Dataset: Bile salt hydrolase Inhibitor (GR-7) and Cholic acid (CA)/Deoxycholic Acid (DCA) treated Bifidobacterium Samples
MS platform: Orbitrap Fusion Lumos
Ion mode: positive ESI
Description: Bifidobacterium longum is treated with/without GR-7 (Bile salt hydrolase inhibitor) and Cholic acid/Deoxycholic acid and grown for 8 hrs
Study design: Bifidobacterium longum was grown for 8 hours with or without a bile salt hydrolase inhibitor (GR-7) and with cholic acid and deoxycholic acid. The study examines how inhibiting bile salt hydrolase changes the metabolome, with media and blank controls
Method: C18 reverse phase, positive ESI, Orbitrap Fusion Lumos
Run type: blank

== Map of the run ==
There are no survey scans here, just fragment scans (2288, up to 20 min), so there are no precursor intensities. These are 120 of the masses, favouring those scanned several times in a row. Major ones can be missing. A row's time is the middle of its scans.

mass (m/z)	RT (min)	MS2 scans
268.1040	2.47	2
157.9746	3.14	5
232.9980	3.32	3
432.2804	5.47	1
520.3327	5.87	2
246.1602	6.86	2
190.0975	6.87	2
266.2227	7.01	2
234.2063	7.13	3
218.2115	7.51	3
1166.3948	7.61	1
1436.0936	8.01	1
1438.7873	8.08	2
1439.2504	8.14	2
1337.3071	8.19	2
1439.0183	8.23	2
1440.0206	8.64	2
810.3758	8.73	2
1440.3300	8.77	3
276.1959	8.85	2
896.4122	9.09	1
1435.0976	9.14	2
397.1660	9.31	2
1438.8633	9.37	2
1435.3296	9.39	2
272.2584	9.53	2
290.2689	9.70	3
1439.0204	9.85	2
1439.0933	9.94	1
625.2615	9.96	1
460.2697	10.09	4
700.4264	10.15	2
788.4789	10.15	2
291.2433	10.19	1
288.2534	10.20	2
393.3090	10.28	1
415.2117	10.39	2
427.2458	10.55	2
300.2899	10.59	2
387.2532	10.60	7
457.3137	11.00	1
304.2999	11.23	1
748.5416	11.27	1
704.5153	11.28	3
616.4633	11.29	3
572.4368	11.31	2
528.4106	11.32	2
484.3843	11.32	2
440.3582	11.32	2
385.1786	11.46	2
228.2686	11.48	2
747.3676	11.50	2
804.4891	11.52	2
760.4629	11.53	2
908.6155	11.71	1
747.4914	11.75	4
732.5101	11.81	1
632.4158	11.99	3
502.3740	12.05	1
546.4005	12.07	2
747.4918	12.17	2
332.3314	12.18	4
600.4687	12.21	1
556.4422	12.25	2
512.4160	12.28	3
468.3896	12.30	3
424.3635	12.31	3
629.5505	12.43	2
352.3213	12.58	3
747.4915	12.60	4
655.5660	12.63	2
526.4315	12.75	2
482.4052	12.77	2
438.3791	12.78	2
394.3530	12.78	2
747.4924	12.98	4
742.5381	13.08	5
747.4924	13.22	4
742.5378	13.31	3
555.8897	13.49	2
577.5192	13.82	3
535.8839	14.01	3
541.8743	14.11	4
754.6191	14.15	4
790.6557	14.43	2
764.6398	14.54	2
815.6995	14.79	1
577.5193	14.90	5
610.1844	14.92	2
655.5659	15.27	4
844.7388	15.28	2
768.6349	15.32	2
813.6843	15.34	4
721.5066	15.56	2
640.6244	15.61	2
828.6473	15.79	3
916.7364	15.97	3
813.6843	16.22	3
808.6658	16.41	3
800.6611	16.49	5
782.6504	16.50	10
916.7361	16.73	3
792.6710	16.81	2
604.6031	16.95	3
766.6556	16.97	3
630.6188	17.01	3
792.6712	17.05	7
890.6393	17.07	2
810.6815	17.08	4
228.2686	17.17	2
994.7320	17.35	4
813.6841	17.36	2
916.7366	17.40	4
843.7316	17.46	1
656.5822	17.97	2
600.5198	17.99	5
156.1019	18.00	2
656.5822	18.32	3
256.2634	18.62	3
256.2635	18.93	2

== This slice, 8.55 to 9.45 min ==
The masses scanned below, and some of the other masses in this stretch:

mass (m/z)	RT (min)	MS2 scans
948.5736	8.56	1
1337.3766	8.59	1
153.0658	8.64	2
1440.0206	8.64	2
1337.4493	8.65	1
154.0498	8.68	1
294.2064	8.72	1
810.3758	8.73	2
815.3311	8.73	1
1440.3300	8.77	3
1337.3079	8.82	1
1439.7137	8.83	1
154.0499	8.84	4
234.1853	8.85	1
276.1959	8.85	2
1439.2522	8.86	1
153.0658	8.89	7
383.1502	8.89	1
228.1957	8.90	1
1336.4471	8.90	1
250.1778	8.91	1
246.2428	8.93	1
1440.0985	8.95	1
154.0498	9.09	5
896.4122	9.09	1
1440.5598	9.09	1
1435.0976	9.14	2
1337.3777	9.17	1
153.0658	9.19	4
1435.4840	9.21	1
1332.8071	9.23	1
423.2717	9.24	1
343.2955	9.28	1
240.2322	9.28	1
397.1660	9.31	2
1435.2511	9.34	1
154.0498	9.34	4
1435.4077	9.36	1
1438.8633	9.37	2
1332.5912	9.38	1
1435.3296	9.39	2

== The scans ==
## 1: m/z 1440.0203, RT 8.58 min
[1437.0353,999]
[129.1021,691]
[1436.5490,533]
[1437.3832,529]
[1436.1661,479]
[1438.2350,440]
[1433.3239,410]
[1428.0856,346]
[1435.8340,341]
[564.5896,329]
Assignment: By mass alone: 129.1021 C6H13N2O+. No confident formula. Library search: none.

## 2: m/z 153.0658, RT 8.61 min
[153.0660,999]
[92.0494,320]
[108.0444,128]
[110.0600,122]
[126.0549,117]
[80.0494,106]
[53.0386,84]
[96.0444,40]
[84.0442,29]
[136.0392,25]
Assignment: [M+H]+ of C7H8N2O2, probably N1-Methyl-4-pyridone-3-carboxamide, Cn1ccc(=O)c(C(N)=O)c1.
Assigned peaks: 53.0386: C4H5+ | 80.0494: C5H6N+ (C2H3NO2 lost) | 84.0442: C4H6NO+ (C3H3NO lost) | 92.0494: C6H6N+ (CH3NO2 lost) | 96.0444: C5H6NO+ (C2H3NO lost) | 108.0444: C6H6NO+ (CH3NO lost) | 110.0600: C6H8NO+ (HNCO lost) | 126.0549: C6H8NO2+ (HCN lost) | 136.0392: C7H6NO2+ (NH3 lost) | 153.0660: precursor
Ranked candidates for C7H8N2O2 [M+H]+: 0.76 N1-Methyl-4-pyridone-3-carboxamide, Cn1ccc(=O)c(C(N)=O)c1 | 0.19 N1-Methyl-2-pyridone-5-carboxamide, Cn1cc(C(N)=O)ccc1=O | 0.05 none of these

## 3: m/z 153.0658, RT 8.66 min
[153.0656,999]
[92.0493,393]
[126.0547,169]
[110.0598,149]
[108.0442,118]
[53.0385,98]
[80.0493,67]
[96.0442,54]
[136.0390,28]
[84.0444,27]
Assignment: [M+H]+ of C7H8N2O2; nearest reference Cn1ccc(=O)c(C(=N)O)c1, or a close isomer. Alternative with the same formula: N1-Methyl-2-pyridone-5-carboxamide (Cn1cc(C(=N)O)ccc1=O). Compound class: Organoheterocyclic compounds / Pyridines and derivatives.
Assigned peaks: 53.0385: C4H5+ | 80.0493: C5H6N+ (C2H3NO2 lost) | 84.0444: C4H6NO+ (C3H3NO lost) | 92.0493: C6H6N+ (CH3NO2 lost) | 108.0442: C6H6NO+ (CH3NO lost) | 136.0390: C7H6NO2+ (NH3 lost) | 153.0656: precursor

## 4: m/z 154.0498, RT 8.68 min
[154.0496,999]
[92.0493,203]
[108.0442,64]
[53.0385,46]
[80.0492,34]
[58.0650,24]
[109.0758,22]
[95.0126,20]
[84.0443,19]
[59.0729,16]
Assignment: Ion C7H8NO3+, likely [M+H]+ of C7H7NO3; structure open.
Assigned peaks: 53.0385: C4H5+ | 80.0492: C5H6N+ (C2H2O3 lost) | 84.0443: C4H6NO+ (C3H2O2 lost) | 92.0493: C6H6N+ (CH2O3 lost) | 95.0126: C5H3O2+ (C2H5NO lost) | 108.0442: C6H6NO+ (CH2O2 lost) | 154.0496: precursor

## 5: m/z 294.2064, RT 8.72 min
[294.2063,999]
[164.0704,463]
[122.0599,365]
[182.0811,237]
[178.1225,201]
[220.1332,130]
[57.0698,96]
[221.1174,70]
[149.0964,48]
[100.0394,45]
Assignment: Ion C17H28NO3+, likely [M+H]+ of C17H27NO3; structure open.
Assigned peaks: 57.0698: C4H9+ | 100.0394: C4H6NO2+ | 122.0599: C7H8NO+ | 149.0964: C10H13O+ | 164.0704: C9H10NO2+ | 178.1225: C11H16NO+ | 182.0811: C9H12NO3+ | 220.1332: C13H18NO2+ (C4H10O lost) | 221.1174: C13H17O3+ (C4H11N lost) | 294.2063: precursor

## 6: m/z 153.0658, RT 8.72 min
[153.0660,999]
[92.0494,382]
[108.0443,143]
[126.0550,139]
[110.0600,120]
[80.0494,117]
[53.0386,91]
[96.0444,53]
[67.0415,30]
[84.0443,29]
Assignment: [M+H]+ of C7H8N2O2: N1-Methyl-2-pyridone-5-carboxamide, Cn1cc(C(N)=O)ccc1=O, or an isomer much like it. Likely class: Pyridines and derivatives.
Assigned peaks: 53.0386: C4H5+ | 80.0494: C5H6N+ (C2H3NO2 lost) | 84.0443: C4H6NO+ (C3H3NO lost) | 92.0494: C6H6N+ (CH3NO2 lost) | 96.0444: C5H6NO+ (C2H3NO lost) | 108.0443: C6H6NO+ (CH3NO lost) | 110.0600: C6H8NO+ (HNCO lost) | 126.0550: C6H8NO2+ (HCN lost) | 153.0660: precursor
Ranked candidates for C7H8N2O2 [M+H]+: 0.48 N1-Methyl-2-pyridone-5-carboxamide, Cn1cc(C(N)=O)ccc1=O | 0.52 none of these

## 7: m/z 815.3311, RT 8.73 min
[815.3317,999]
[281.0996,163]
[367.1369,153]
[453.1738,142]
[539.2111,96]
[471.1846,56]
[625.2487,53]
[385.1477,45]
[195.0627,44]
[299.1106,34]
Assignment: [M+Na]+ of C36H56O19, probably CC(O)CC(=O)OC(C)CC(=O)OC(C)CC(=O)OC(C)CC(=O)OC(C)CC(=O)OC(C)CC(=O)OC(C)CC(=O)OC(C)CC(=O)OC(C)CC(=O)O. Likely class: Carboxylic acids and derivatives.
Assigned peaks: 195.0627: C8H12NaO4+ | 281.0996: C12H18NaO6+ | 299.1106: C12H20NaO7+ | 367.1369: C16H24NaO8+ | 385.1477: C18H25O9+ | 471.1846: C22H31O11+ | 539.2111: C26H35O12+ | 625.2487: C30H41O14+ | 815.3317: precursor
Ranked candidates for C36H56O19 [M+Na]+: 0.78 CC(O)CC(=O)OC(C)CC(=O)OC(C)CC(=O)OC(C)CC(=O)OC(C)CC(=O)OC(C)CC(=O)OC(C)CC(=O)OC(C)CC(=O)OC(C)CC(=O)O | 0.22 none of these

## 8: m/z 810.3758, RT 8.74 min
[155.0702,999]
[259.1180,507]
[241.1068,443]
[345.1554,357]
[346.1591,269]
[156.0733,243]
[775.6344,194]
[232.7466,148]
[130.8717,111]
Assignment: Elutes with scan 7, and the two masses fit one molecule, C36H56O19, as [M+Na]+ there and [M+NH4]+ here. So this ion is probably C36H60NO19+.
Assigned peaks: 155.0702: C8H11O3+ | 241.1068: C12H17O5+ | 259.1180: C12H19O6+ | 346.1591: C26H20N+

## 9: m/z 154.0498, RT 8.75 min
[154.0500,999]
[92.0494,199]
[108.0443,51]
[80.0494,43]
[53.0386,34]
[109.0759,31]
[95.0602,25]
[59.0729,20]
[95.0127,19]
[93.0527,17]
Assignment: Ion C7H8NO3+, likely [M+H]+ of C7H7NO3; structure open.
Assigned peaks: 53.0386: C4H5+ | 80.0494: C5H6N+ (C2H2O3 lost) | 92.0494: C6H6N+ (CH2O3 lost) | 95.0127: C5H3O2+ (C2H5NO lost) | 108.0443: C6H6NO+ (CH2O2 lost) | 154.0500: precursor

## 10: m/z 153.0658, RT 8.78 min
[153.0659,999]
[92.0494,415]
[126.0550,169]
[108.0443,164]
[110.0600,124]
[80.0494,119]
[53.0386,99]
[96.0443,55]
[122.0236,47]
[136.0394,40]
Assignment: [M+H]+ of C7H8N2O2: N1-Methyl-2-pyridone-5-carboxamide, Cn1cc(C(N)=O)ccc1=O, or an isomer much like it. Likely class: Pyridines and derivatives.
Assigned peaks: 53.0386: C4H5+ | 80.0494: C5H6N+ (C2H3NO2 lost) | 92.0494: C6H6N+ (CH3NO2 lost) | 96.0443: C5H6NO+ (C2H3NO lost) | 108.0443: C6H6NO+ (CH3NO lost) | 110.0600: C6H8NO+ (HNCO lost) | 122.0236: C6H4NO2+ (CH5N lost) | 126.0550: C6H8NO2+ (HCN lost) | 136.0394: C7H6NO2+ (NH3 lost) | 153.0659: precursor
Ranked candidates for C7H8N2O2 [M+H]+: 0.48 N1-Methyl-2-pyridone-5-carboxamide, Cn1cc(C(N)=O)ccc1=O | 0.52 none of these

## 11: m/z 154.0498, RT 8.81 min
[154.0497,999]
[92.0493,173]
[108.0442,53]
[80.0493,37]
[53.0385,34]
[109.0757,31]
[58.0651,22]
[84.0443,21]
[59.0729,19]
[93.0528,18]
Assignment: Ion C7H8NO3+, likely [M+H]+ of C7H7NO3; structure open.
Assigned peaks: 53.0385: C4H5+ | 80.0493: C5H6N+ (C2H2O3 lost) | 84.0443: C4H6NO+ (C3H2O2 lost) | 92.0493: C6H6N+ (CH2O3 lost) | 108.0442: C6H6NO+ (CH2O2 lost) | 154.0497: precursor

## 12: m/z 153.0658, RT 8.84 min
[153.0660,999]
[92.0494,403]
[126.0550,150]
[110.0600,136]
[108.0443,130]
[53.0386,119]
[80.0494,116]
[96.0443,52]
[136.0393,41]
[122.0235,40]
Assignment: [M+H]+ of C7H8N2O2: N1-Methyl-2-pyridone-5-carboxamide, Cn1cc(C(N)=O)ccc1=O, or an isomer much like it. Likely class: Pyridines and derivatives.
Assigned peaks: 53.0386: C4H5+ | 80.0494: C5H6N+ (C2H3NO2 lost) | 92.0494: C6H6N+ (CH3NO2 lost) | 96.0443: C5H6NO+ (C2H3NO lost) | 108.0443: C6H6NO+ (CH3NO lost) | 110.0600: C6H8NO+ (HNCO lost) | 122.0235: C6H4NO2+ (CH5N lost) | 126.0550: C6H8NO2+ (HCN lost) | 136.0393: C7H6NO2+ (NH3 lost) | 153.0660: precursor
Ranked candidates for C7H8N2O2 [M+H]+: 0.48 N1-Methyl-2-pyridone-5-carboxamide, Cn1cc(C(N)=O)ccc1=O | 0.52 none of these

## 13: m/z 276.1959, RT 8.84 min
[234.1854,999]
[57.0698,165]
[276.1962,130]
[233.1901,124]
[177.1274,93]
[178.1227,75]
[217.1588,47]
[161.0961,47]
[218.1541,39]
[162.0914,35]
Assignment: The ion is C17H26NO2+.
Assigned peaks: 57.0698: C4H9+ | 161.0961: C11H13O+ | 177.1274: C12H17O+ (C5H9NO lost) | 178.1227: C11H16NO+ (C6H10O lost) | 217.1588: C15H21O+ (C2H5NO lost) | 233.1901: C16H25O+ (HNCO lost) | 234.1854: C15H24NO+ (C2H2O lost) | 276.1962: precursor
Ranked candidates for C17H25NO2 [M+H]+: 0.10 CC(C)(C)c1cc(C2CC(=O)N2)cc(C(C)(C)C)c1O (in silico) | 0.03 3-(3,5-ditert-butyl-2-hydroxyphenyl)prop-2-enamide, CC(C)(C)c1cc(C=CC(N)=O)c(O)c(C(C)(C)C)c1 | 0.87 none of these

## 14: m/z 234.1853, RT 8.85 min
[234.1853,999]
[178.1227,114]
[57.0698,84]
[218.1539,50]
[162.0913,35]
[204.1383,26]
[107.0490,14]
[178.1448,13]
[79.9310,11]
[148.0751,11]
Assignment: The ion is C15H24NO+. Possibly formed in the source.
Assigned peaks: 57.0698: C4H9+ | 107.0490: C7H7O+ | 148.0751: C9H10NO+ (C6H14 lost) | 162.0913: C10H12NO+ (C5H12 lost) | 178.1227: C11H16NO+ (C4H8 lost) | 204.1383: C13H18NO+ (C2H6 lost) | 218.1539: C14H20NO+ (CH4 lost) | 234.1853: precursor

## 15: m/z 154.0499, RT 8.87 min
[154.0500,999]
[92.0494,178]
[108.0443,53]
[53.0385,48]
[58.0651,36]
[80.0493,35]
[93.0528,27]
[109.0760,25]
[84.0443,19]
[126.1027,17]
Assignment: Ion C7H8NO3+, likely [M+H]+ of C7H7NO3; structure open.
Assigned peaks: 53.0385: C4H5+ | 80.0493: C5H6N+ (C2H2O3 lost) | 84.0443: C4H6NO+ (C3H2O2 lost) | 92.0494: C6H6N+ (CH2O3 lost) | 108.0443: C6H6NO+ (CH2O2 lost) | 154.0500: precursor

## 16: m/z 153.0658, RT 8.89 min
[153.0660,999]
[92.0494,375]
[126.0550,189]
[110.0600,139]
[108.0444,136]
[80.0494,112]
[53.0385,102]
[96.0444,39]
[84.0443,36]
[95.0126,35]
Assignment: [M+H]+ of C7H8N2O2: N1-Methyl-2-pyridone-5-carboxamide, Cn1cc(C(N)=O)ccc1=O, or an isomer much like it. Likely class: Pyridines and derivatives.
Assigned peaks: 53.0385: C4H5+ | 80.0494: C5H6N+ (C2H3NO2 lost) | 84.0443: C4H6NO+ (C3H3NO lost) | 92.0494: C6H6N+ (CH3NO2 lost) | 95.0126: C5H3O2+ (C2H6N2 lost) | 96.0444: C5H6NO+ (C2H3NO lost) | 108.0444: C6H6NO+ (CH3NO lost) | 110.0600: C6H8NO+ (HNCO lost) | 126.0550: C6H8NO2+ (HCN lost) | 153.0660: precursor
Ranked candidates for C7H8N2O2 [M+H]+: 0.48 N1-Methyl-2-pyridone-5-carboxamide, Cn1cc(C(N)=O)ccc1=O | 0.52 none of these

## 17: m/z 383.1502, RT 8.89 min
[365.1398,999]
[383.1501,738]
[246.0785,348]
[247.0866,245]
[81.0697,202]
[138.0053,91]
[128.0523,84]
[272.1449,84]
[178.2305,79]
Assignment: Best ion formula, uncertain: C23H19N4O2+.
Assigned peaks: 81.0697: C6H9+ | 246.0785: C16H10N2O+• | 247.0866: C16H11N2O+ | 365.1398: C23H17N4O+ (H2O lost) | 383.1501: precursor
Ranked candidates for C23H18N4O2 [M+H]+: 0.20 Cc1cc(C=C(C#N)c2nc3ccccc3[nH]2)c(C)n1-c1ccccc1C(=O)O | 0.03 Cc1ccc(N=Nc2nc(-c3ccccc3)c(-c3ccccc3)[nH]2)c(C(=O)O)c1 | 0.77 none of these

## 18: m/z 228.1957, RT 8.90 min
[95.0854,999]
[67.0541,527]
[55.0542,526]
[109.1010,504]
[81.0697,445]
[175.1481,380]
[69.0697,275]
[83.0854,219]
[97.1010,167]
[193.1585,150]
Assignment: The ion is C13H26NO2+.
Assigned peaks: 55.0542: C4H7+ | 67.0541: C5H7+ | 69.0697: C5H9+ | 81.0697: C6H9+ | 83.0854: C6H11+ | 95.0854: C7H11+ | 97.1010: C7H13+ | 109.1010: C8H13+ | 175.1481: C13H19+ (2 H2O + NH3 lost) | 193.1585: C13H21O+ (H2O + NH3 lost)

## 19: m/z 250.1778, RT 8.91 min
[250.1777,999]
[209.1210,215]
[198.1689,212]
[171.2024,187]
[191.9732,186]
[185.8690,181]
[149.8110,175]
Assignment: The ion is C13H25NNaO2+. This ion alone may not settle the call.

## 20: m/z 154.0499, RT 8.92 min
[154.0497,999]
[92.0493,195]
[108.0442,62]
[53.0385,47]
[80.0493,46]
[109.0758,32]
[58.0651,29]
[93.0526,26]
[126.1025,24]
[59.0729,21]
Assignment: Ion C7H8NO3+, likely [M+H]+ of C7H7NO3; structure open.
Assigned peaks: 53.0385: C4H5+ | 80.0493: C5H6N+ (C2H2O3 lost) | 92.0493: C6H6N+ (CH2O3 lost) | 108.0442: C6H6NO+ (CH2O2 lost) | 154.0497: precursor

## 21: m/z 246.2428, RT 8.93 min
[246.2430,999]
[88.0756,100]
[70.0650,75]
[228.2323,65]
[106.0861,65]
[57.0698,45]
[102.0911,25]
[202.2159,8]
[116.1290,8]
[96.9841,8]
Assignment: The ion is C14H32NO2+.
Assigned peaks: 57.0698: C4H9+ | 202.2159: C12H28NO+ (C2H4O lost) | 228.2323: C14H30NO+ (H2O lost) | 246.2430: precursor

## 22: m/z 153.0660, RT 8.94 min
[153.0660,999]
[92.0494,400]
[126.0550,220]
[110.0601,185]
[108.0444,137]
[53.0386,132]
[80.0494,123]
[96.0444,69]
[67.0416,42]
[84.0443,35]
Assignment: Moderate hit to N1-Methyl-2-pyridone-5-carboxamide, Cn1cc(C(=N)O)ccc1=O; C7H8N2O2 as [M+H]+. The formula is firmer than the structure. Ambiguous: Cn1ccc(=O)c(C(=N)O)c1 fits too. Class: Organoheterocyclic compounds / Pyridines and derivatives.
Assigned peaks: 53.0386: C4H5+ | 80.0494: C5H6N+ (C2H3NO2 lost) | 84.0443: C4H6NO+ (C3H3NO lost) | 92.0494: C6H6N+ (CH3NO2 lost) | 108.0444: C6H6NO+ (CH3NO lost) | 110.0601: C6H8NO+ (HNCO lost) | 153.0660: precursor

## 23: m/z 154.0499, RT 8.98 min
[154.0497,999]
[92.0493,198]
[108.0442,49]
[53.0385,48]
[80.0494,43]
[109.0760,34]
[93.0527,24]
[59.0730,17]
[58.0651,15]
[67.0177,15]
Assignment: Ion C7H8NO3+, likely [M+H]+ of C7H7NO3; structure open.
Assigned peaks: 53.0385: C4H5+ | 67.0177: C4H3O+ (C3H5NO2 lost) | 80.0494: C5H6N+ (C2H2O3 lost) | 92.0493: C6H6N+ (CH2O3 lost) | 108.0442: C6H6NO+ (CH2O2 lost) | 154.0497: precursor

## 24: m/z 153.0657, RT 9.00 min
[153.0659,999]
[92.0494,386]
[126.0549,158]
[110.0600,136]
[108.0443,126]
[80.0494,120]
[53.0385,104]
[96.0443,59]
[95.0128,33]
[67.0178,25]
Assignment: Level 3: C7H8N2O2 | [M+H]+ | Cn1ccc(=O)c(C(=N)O)c1 or isomer Ambiguous: N1-Methyl-2-pyridone-5-carboxamide (Cn1cc(C(=N)O)ccc1=O) fits too. Compound class: Pyridines and derivatives.
Assigned peaks: 53.0385: C4H5+ | 67.0178: C4H3O+ (C3H6N2O lost) | 80.0494: C5H6N+ (C2H3NO2 lost) | 92.0494: C6H6N+ (CH3NO2 lost) | 95.0128: C5H3O2+ (C2H6N2 lost) | 108.0443: C6H6NO+ (CH3NO lost) | 153.0659: precursor

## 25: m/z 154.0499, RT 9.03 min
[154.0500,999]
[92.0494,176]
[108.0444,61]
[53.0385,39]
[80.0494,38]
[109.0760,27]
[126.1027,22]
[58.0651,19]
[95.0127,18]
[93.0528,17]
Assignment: Ion C7H8NO3+, likely [M+H]+ of C7H7NO3; structure open.
Assigned peaks: 53.0385: C4H5+ | 80.0494: C5H6N+ (C2H2O3 lost) | 92.0494: C6H6N+ (CH2O3 lost) | 95.0127: C5H3O2+ (C2H5NO lost) | 108.0444: C6H6NO+ (CH2O2 lost) | 154.0500: precursor

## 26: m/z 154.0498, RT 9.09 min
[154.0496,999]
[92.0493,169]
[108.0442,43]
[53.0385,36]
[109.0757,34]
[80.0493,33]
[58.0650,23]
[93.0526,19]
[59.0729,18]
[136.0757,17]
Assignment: Ion C7H8NO3+, likely [M+H]+ of C7H7NO3; structure open.
Assigned peaks: 53.0385: C4H5+ | 80.0493: C5H6N+ (C2H2O3 lost) | 92.0493: C6H6N+ (CH2O3 lost) | 108.0442: C6H6NO+ (CH2O2 lost) | 154.0496: precursor

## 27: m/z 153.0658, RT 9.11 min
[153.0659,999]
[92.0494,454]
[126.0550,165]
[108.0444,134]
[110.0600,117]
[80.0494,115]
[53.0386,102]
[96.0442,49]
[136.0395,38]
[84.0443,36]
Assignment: [M+H]+ of C7H8N2O2: N1-Methyl-2-pyridone-5-carboxamide, Cn1cc(C(N)=O)ccc1=O, or an isomer much like it.
Assigned peaks: 53.0386: C4H5+ | 80.0494: C5H6N+ (C2H3NO2 lost) | 84.0443: C4H6NO+ (C3H3NO lost) | 92.0494: C6H6N+ (CH3NO2 lost) | 96.0442: C5H6NO+ (C2H3NO lost) | 108.0444: C6H6NO+ (CH3NO lost) | 110.0600: C6H8NO+ (HNCO lost) | 126.0550: C6H8NO2+ (HCN lost) | 136.0395: C7H6NO2+ (NH3 lost) | 153.0659: precursor
Ranked candidates for C7H8N2O2 [M+H]+: 0.48 N1-Methyl-2-pyridone-5-carboxamide, Cn1cc(C(N)=O)ccc1=O | 0.52 none of these

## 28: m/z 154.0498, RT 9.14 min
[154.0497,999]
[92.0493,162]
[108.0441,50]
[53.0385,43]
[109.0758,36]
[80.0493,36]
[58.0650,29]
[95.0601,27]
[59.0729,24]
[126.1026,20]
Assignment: Ion C7H8NO3+, likely [M+H]+ of C7H7NO3; structure open.
Assigned peaks: 53.0385: C4H5+ | 80.0493: C5H6N+ (C2H2O3 lost) | 92.0493: C6H6N+ (CH2O3 lost) | 108.0441: C6H6NO+ (CH2O2 lost) | 154.0497: precursor

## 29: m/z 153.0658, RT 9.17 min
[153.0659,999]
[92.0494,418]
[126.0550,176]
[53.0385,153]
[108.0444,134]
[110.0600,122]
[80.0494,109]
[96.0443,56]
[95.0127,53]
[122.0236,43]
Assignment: [M+H]+ of C7H8N2O2: N1-Methyl-2-pyridone-5-carboxamide, Cn1cc(C(N)=O)ccc1=O, or an isomer much like it. Likely class: Pyridines and derivatives.
Assigned peaks: 53.0385: C4H5+ | 80.0494: C5H6N+ (C2H3NO2 lost) | 92.0494: C6H6N+ (CH3NO2 lost) | 95.0127: C5H3O2+ (C2H6N2 lost) | 96.0443: C5H6NO+ (C2H3NO lost) | 108.0444: C6H6NO+ (CH3NO lost) | 110.0600: C6H8NO+ (HNCO lost) | 122.0236: C6H4NO2+ (CH5N lost) | 126.0550: C6H8NO2+ (HCN lost) | 153.0659: precursor
Ranked candidates for C7H8N2O2 [M+H]+: 0.48 N1-Methyl-2-pyridone-5-carboxamide, Cn1cc(C(N)=O)ccc1=O | 0.52 none of these

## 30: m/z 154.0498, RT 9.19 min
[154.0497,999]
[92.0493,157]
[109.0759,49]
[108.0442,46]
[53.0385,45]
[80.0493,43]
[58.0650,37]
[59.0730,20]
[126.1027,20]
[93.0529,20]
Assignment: Ion C7H8NO3+, likely [M+H]+ of C7H7NO3; structure open.
Assigned peaks: 53.0385: C4H5+ | 80.0493: C5H6N+ (C2H2O3 lost) | 92.0493: C6H6N+ (CH2O3 lost) | 108.0442: C6H6NO+ (CH2O2 lost) | 154.0497: precursor

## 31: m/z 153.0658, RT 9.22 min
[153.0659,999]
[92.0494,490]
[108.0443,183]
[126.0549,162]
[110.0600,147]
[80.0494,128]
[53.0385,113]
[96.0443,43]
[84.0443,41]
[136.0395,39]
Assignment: [M+H]+ of C7H8N2O2; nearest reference Cn1ccc(=O)c(C(=N)O)c1, or a close isomer. Ambiguous: N1-Methyl-2-pyridone-5-carboxamide (Cn1cc(C(=N)O)ccc1=O) fits too. Belongs to Organoheterocyclic compounds > Pyridines and derivatives.
Assigned peaks: 53.0385: C4H5+ | 80.0494: C5H6N+ (C2H3NO2 lost) | 84.0443: C4H6NO+ (C3H3NO lost) | 92.0494: C6H6N+ (CH3NO2 lost) | 108.0443: C6H6NO+ (CH3NO lost) | 136.0395: C7H6NO2+ (NH3 lost) | 153.0659: precursor

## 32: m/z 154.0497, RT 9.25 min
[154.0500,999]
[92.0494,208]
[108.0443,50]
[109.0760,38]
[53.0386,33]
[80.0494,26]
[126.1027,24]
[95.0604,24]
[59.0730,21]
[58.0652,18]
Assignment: Ion C7H8NO3+, likely [M+H]+ of C7H7NO3; structure open.
Assigned peaks: 53.0386: C4H5+ | 80.0494: C5H6N+ (C2H2O3 lost) | 92.0494: C6H6N+ (CH2O3 lost) | 108.0443: C6H6NO+ (CH2O2 lost) | 154.0500: precursor

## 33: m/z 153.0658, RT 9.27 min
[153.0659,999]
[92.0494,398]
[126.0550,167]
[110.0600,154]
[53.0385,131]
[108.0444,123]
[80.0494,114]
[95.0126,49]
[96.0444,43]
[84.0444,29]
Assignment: [M+H]+ of C7H8N2O2: N1-Methyl-2-pyridone-5-carboxamide, Cn1cc(C(N)=O)ccc1=O, or an isomer much like it.
Assigned peaks: 53.0385: C4H5+ | 80.0494: C5H6N+ (C2H3NO2 lost) | 84.0444: C4H6NO+ (C3H3NO lost) | 92.0494: C6H6N+ (CH3NO2 lost) | 95.0126: C5H3O2+ (C2H6N2 lost) | 96.0444: C5H6NO+ (C2H3NO lost) | 108.0444: C6H6NO+ (CH3NO lost) | 110.0600: C6H8NO+ (HNCO lost) | 126.0550: C6H8NO2+ (HCN lost) | 153.0659: precursor
Ranked candidates for C7H8N2O2 [M+H]+: 0.48 N1-Methyl-2-pyridone-5-carboxamide, Cn1cc(C(N)=O)ccc1=O | 0.52 none of these

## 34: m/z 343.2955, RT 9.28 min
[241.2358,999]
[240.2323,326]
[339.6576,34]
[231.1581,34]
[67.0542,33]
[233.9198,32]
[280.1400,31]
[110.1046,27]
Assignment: Best ion formula, uncertain: C19H39N2O3+. Some main peaks are unassigned, so the spectrum may be mixed.

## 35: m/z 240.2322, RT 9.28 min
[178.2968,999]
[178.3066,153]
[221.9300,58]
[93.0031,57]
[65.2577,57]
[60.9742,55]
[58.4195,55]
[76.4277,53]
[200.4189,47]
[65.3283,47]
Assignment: The ion is C15H30NO+. A better scan would help confirm this. Some main peaks are unassigned, so the spectrum may be mixed.

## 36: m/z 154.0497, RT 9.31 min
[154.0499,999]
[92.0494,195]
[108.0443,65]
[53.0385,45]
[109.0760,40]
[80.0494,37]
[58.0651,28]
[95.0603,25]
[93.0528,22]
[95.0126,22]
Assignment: Ion C7H8NO3+, likely [M+H]+ of C7H7NO3; structure open. Likely class: Pyridines and derivatives.
Assigned peaks: 53.0385: C4H5+ | 80.0494: C5H6N+ (C2H2O3 lost) | 92.0494: C6H6N+ (CH2O3 lost) | 95.0126: C5H3O2+ (C2H5NO lost) | 108.0443: C6H6NO+ (CH2O2 lost) | 154.0499: precursor
Ranked candidates for C7H7NO3 [M+H]+: 0.23 1-methyl-4-oxopyridine-3-carboxylic acid, Cn1ccc(=O)c(C(=O)O)c1 | 0.06 4-Hydroxy-6-methylnicotinic acid, Cc1cc(=O)c(C(=O)O)c[nH]1 | 0.71 none of these

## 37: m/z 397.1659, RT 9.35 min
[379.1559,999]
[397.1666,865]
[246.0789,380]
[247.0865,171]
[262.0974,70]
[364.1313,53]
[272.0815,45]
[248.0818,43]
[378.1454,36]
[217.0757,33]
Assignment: Ion C24H21N4O2+, likely [M+H]+ of C24H20N4O2; structure open.
Assigned peaks: 246.0789: C16H10N2O+• | 247.0865: C16H11N2O+ | 262.0974: C16H12N3O+ | 272.0815: C17H10N3O+ | 379.1559: C24H19N4O+ (H2O lost) | 397.1666: precursor

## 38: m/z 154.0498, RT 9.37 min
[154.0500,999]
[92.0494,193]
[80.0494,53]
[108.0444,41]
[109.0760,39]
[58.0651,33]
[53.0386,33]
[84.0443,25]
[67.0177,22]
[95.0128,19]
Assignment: Ion C7H8NO3+, likely [M+H]+ of C7H7NO3; structure open.
Assigned peaks: 53.0386: C4H5+ | 67.0177: C4H3O+ (C3H5NO2 lost) | 80.0494: C5H6N+ (C2H2O3 lost) | 84.0443: C4H6NO+ (C3H2O2 lost) | 92.0494: C6H6N+ (CH2O3 lost) | 95.0128: C5H3O2+ (C2H5NO lost) | 108.0444: C6H6NO+ (CH2O2 lost) | 154.0500: precursor

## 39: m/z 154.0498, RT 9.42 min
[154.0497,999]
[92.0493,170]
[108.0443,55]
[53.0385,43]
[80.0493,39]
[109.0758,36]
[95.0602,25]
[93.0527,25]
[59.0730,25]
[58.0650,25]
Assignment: Ion C7H8NO3+, likely [M+H]+ of C7H7NO3; structure open.
Assigned peaks: 53.0385: C4H5+ | 80.0493: C5H6N+ (C2H2O3 lost) | 92.0493: C6H6N+ (CH2O3 lost) | 108.0443: C6H6NO+ (CH2O2 lost) | 154.0497: precursor

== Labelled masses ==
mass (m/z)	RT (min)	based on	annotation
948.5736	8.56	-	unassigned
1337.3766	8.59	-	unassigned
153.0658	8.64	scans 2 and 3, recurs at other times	likely N1-Methyl-4-pyridone-3-carboxamide, C7H8N2O2 [M+H]+ (perhaps background, or a peak's tail)
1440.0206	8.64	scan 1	unassigned
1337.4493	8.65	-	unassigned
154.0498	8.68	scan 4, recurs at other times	probably C7H7NO3 [M+H]+ (perhaps background, or a peak's tail)
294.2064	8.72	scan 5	probably C17H27NO3 [M+H]+
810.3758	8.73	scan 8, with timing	probably [M+NH4]+ of the molecule that gives 815.3311 (C36H56O19), usually a lab contaminant
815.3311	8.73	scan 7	likely CC(O)CC(=O)OC(C)CC(=O)OC(C)CC(=O)OC(C)CC(=O)OC(C)CC(=O)OC(C)CC(=O)OC(C)CC(=O)OC(C)CC(=O)OC(C)CC(=O)O, C36H56O19 [M+Na]+, usually a lab contaminant
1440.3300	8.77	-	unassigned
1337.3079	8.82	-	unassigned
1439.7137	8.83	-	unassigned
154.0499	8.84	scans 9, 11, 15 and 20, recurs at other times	probably C7H7NO3 [M+H]+ (perhaps background, or a peak's tail)
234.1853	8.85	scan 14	C15H24NO+
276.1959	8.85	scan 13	C17H26NO2+
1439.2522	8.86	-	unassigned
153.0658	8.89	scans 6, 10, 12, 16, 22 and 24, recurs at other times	N1-Methyl-2-pyridone-5-carboxamide or an isomer, C7H8N2O2 [M+H]+ (perhaps background, or a peak's tail)
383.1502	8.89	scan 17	tentatively C23H19N4O2+
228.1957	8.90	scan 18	C13H26NO2+
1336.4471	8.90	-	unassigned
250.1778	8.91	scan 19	probably C13H25NNaO2+
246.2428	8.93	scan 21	C14H32NO2+
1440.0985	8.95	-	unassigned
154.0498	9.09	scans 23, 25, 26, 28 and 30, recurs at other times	probably C7H7NO3 [M+H]+ (perhaps background, or a peak's tail)
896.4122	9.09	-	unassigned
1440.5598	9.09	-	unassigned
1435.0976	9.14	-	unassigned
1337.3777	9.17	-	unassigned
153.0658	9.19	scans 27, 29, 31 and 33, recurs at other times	N1-Methyl-2-pyridone-5-carboxamide or an isomer, C7H8N2O2 [M+H]+ (perhaps background, or a peak's tail)
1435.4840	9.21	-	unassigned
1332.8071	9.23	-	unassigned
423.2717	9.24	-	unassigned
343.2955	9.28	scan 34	tentatively C19H39N2O3+ (the spectrum may be mixed)
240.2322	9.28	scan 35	probably C15H30NO+ (the spectrum may be mixed)
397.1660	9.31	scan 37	probably C24H20N4O2 [M+H]+
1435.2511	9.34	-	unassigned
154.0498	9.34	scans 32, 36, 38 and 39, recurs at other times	probably C7H7NO3 [M+H]+ (perhaps background, or a peak's tail)
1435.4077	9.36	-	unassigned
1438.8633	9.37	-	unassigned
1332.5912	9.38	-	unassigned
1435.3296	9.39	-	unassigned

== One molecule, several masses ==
- At 8.73 min, 2 masses probably come from one molecule, likely CC(O)CC(=O)OC(C)CC(=O)OC(C)CC(=O)OC(C)CC(=O)OC(C)CC(=O)OC(C)CC(=O)OC(C)CC(=O)OC(C)CC(=O)OC(C)CC(=O)O (C36H56O19), usually a lab contaminant: 815.3311 [M+Na]+ and 810.3758 [M+NH4]+.